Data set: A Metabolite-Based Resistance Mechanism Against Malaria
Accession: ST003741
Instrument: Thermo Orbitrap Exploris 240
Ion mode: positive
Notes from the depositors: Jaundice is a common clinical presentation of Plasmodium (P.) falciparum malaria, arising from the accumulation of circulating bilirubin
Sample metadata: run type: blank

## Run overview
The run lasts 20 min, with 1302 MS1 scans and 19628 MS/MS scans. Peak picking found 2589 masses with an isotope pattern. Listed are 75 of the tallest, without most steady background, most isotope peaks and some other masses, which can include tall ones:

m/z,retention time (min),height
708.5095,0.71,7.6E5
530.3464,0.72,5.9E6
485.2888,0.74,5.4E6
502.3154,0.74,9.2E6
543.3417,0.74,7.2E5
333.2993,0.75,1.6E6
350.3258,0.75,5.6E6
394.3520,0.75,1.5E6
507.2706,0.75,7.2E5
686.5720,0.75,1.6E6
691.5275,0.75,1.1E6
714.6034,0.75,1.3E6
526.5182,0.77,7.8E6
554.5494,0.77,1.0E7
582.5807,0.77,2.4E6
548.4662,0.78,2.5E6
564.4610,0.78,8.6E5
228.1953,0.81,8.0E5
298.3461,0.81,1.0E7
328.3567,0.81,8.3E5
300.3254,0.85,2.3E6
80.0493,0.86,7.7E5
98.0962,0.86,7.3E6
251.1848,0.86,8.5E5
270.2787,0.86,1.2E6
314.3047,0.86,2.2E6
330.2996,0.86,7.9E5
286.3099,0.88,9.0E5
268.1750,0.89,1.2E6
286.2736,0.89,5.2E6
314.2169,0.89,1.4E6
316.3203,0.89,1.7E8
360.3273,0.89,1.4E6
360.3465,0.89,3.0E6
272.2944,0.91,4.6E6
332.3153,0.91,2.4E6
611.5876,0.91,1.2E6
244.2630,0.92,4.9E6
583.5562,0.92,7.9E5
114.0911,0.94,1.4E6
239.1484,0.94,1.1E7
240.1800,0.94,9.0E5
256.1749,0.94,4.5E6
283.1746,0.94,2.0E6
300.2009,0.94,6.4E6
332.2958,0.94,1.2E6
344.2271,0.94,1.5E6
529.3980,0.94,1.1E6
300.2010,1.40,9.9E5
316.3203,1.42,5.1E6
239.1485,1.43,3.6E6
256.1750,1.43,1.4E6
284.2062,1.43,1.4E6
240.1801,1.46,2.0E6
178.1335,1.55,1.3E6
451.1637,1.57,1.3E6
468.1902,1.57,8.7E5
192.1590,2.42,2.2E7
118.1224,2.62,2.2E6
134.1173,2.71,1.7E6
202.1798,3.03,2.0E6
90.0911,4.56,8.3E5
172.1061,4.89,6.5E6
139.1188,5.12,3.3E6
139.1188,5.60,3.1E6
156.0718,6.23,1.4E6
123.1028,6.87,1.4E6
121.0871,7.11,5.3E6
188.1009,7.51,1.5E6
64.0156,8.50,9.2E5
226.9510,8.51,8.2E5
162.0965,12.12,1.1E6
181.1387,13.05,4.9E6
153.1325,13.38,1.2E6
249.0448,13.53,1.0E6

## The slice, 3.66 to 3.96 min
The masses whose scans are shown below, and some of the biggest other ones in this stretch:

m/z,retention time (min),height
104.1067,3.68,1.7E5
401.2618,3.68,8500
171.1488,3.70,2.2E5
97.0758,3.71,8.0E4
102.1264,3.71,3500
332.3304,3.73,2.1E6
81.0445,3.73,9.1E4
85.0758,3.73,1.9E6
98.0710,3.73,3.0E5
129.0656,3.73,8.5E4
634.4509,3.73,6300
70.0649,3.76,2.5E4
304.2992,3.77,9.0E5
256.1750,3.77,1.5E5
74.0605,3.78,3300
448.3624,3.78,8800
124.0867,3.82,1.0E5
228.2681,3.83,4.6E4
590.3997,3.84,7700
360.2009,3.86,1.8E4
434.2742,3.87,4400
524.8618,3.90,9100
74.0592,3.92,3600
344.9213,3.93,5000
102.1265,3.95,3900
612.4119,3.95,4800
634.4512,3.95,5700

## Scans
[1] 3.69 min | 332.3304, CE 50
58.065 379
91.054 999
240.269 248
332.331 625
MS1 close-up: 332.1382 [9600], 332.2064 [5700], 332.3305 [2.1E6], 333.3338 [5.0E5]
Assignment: The ion is C23H42N+. Likely class: Benzene and substituted derivatives.
Fragment ions:
- 58.065 C3H8N+
- 91.054 C7H7+
- 240.269 C16H34N+
- 332.331 precursor

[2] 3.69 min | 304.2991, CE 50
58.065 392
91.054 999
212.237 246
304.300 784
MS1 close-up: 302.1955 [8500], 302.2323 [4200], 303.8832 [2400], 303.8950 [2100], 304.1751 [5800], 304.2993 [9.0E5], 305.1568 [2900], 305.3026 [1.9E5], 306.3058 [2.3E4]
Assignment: The ion is C21H38N+. Likely class: Benzene and substituted derivatives.
Fragment ions:
- 58.065 C3H8N+
- 91.054 C7H7+
- 212.237 C14H30N+
- 304.300 precursor

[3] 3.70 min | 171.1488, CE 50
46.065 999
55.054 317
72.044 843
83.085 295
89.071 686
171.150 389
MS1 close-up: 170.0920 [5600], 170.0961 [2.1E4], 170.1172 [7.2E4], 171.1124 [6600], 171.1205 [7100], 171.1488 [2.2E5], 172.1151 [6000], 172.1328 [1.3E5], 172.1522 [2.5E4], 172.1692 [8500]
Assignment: Best structure, with high confidence: 3-Cyclohexyl-1,1-dimethylurea, CN(C)C(=O)NC1CCCCC1 (C9H18N2O, [M+H]+).
Structure candidates for C9H18N2O [M+H]+, most likely first:
- 3-Cyclohexyl-1,1-dimethylurea, CN(C)C(=O)NC1CCCCC1 0.92
- none of these 0.08
Fragment ions:
- 46.065 C2H8N+
- 55.054 C4H7+
- 72.044 C3H6NO+
- 83.085 C6H11+ from *C1CCCCC1
- 89.071 C3H9N2O+
- 171.150 precursor

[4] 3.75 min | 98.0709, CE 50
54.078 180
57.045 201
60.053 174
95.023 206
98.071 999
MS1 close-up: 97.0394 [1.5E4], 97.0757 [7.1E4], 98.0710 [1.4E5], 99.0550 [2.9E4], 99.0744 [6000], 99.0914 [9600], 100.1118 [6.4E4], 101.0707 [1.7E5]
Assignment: The ion is C4H8N3+. A better scan would help confirm this.

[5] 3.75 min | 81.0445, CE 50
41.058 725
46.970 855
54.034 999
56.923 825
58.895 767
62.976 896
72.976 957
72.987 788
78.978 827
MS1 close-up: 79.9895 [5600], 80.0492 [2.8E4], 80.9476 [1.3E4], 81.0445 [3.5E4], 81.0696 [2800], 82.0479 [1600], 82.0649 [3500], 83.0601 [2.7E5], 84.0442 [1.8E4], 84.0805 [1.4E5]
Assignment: Ion formula probably C4H5N2+. A better scan would help confirm this. Some main peaks are unassigned, so the spectrum may be mixed.

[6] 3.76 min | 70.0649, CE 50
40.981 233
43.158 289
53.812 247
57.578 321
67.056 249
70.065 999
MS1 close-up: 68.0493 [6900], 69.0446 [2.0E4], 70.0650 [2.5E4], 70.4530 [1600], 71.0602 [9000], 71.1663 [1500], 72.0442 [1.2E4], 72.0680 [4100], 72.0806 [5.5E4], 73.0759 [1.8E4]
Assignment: The ion is C4H8N+. Another ion of the same compound would help confirm this. Some main peaks are unassigned, so the spectrum may be mixed.

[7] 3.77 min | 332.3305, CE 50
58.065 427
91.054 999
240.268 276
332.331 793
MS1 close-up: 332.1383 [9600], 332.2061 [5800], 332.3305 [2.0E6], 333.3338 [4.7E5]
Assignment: [M]+ of C23H42N: Benzyl-dimethyl-tetradecylammonium, CCCCCCCCCCCCCC[N+](C)(C)Cc1ccccc1, or an isomer much like it.
Fragment ions:
- 58.065 C3H8N+
- 91.054 C7H7+
- 240.268 C16H34N+
- 332.331 precursor

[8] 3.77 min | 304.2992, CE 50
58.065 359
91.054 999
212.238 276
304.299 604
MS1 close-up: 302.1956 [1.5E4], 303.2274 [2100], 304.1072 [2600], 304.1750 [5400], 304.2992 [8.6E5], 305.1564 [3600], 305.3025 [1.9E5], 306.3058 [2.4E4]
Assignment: [M]+ of C21H38N: Benzododecinium, CCCCCCCCCCCC[N+](C)(C)Cc1ccccc1, or an isomer much like it. Likely class: Benzene and substituted derivatives.
Fragment ions:
- 58.065 C3H8N+
- 91.054 C7H7+
- 212.238 C14H30N+
- 304.299 precursor

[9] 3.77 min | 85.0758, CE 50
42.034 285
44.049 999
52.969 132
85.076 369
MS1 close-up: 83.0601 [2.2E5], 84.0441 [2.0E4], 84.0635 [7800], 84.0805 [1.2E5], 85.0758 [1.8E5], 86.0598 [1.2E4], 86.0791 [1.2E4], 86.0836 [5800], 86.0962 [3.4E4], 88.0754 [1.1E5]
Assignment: The ion is C4H9N2+.
Fragment ions:
- 42.034 C2H4N+
- 44.049 C2H6N+
- 85.076 precursor

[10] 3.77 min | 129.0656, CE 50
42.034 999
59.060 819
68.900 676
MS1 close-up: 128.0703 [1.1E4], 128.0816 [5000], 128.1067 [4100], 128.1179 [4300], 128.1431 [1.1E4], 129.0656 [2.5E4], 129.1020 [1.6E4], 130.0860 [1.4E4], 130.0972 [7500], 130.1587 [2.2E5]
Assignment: The ion is C5H9N2O2+.
Fragment ions:
- 42.034 C2H4N+
- 59.060 C2H7N2+

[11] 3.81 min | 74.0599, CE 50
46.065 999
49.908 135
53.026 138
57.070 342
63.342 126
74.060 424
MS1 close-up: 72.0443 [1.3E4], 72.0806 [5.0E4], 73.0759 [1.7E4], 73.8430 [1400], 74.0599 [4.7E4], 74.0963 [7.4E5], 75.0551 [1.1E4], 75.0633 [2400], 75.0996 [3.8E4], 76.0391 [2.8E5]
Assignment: Ion formula probably C3H8NO+. The spectrum may be mixed.
Structure candidates for C3H7NO [M+H]+, most likely first:
- Dimethylformamide, CN(C)C=O 0.30
- N-Methylacetamide, CNC(C)=O 0.07
- 2-methyloxiran-2-amine, CC1(N)CO1 0.06
- none of these 0.57
Fragment ions:
- 46.065 C2H8N+
- 74.060 precursor

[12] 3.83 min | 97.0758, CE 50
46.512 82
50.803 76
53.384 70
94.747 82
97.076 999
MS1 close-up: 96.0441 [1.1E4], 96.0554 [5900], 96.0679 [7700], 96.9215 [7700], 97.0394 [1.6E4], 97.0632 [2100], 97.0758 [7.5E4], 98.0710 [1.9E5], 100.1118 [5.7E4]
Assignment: The ion is C5H9N2+. A better scan would help confirm this.

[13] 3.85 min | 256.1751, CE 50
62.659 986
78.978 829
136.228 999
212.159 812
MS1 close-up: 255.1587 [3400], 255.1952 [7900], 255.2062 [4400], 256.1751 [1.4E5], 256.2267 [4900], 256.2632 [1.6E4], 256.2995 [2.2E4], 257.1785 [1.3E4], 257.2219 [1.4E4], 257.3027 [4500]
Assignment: Ion formula probably C10H26NO6+. A better scan would help confirm this. Some main peaks are unassigned, so the spectrum may be mixed.

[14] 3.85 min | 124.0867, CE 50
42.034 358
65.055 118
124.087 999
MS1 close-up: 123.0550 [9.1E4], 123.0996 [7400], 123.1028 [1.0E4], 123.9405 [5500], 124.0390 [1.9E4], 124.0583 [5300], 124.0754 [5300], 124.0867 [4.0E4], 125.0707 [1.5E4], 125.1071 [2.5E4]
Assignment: C6H10N3+; most likely C6H9N3 as [M+H]+. No structure assigned. A better scan would help confirm this.
Structure candidates for C6H9N3 [M+H]+, most likely first:
- 2,4,6-trimethyl-1,3,5-triazine, Cc1nc(C)nc(C)n1 0.31
- none of these 0.69
Fragment ions:
- 42.034 C2H4N+
- 124.087 precursor

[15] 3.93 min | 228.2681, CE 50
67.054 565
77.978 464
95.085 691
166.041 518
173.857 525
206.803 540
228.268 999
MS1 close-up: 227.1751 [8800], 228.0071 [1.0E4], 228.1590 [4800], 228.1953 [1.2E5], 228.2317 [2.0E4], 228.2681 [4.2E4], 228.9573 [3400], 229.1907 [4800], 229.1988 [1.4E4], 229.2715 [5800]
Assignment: Ion formula probably C15H34N+. The spectrum may be mixed.

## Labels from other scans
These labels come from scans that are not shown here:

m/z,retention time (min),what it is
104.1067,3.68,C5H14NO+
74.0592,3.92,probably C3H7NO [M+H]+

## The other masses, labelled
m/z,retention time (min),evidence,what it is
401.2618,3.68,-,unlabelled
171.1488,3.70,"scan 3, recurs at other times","3-Cyclohexyl-1,1-dimethylurea, C9H18N2O [M+H]+ (perhaps background, or a peak's tail)"
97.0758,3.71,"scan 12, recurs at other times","probably C5H9N2+ (perhaps background, or a peak's tail)"
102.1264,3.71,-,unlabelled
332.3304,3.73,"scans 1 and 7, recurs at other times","Benzyl-dimethyl-tetradecylammonium or an isomer, C23H42N [M]+, usually a lab contaminant (perhaps background, or a peak's tail)"
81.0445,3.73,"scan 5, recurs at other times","tentatively C4H5N2+ (the spectrum may be mixed) (perhaps background, or a peak's tail)"
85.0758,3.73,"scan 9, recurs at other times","C4H9N2+ (perhaps background, or a peak's tail)"
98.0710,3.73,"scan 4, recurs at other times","probably C4H8N3+ (perhaps background, or a peak's tail)"
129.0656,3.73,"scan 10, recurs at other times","C5H9N2O2+ (perhaps background, or a peak's tail)"
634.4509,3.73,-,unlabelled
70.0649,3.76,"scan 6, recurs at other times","probably C4H8N+ (the spectrum may be mixed) (perhaps background, or a peak's tail)"
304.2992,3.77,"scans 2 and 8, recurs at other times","Benzododecinium or an isomer, C21H38N [M]+, usually a lab contaminant (perhaps background, or a peak's tail)"
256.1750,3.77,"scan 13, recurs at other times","tentatively C10H26NO6+ (the spectrum may be mixed) (perhaps background, or a peak's tail)"
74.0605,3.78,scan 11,tentatively C3H8NO+ (the spectrum may be mixed)
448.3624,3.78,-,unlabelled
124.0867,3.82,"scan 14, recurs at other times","probably C6H9N3 [M+H]+ (perhaps background, or a peak's tail)"
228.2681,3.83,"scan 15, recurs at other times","tentatively C15H34N+ (the spectrum may be mixed) (perhaps background, or a peak's tail)"
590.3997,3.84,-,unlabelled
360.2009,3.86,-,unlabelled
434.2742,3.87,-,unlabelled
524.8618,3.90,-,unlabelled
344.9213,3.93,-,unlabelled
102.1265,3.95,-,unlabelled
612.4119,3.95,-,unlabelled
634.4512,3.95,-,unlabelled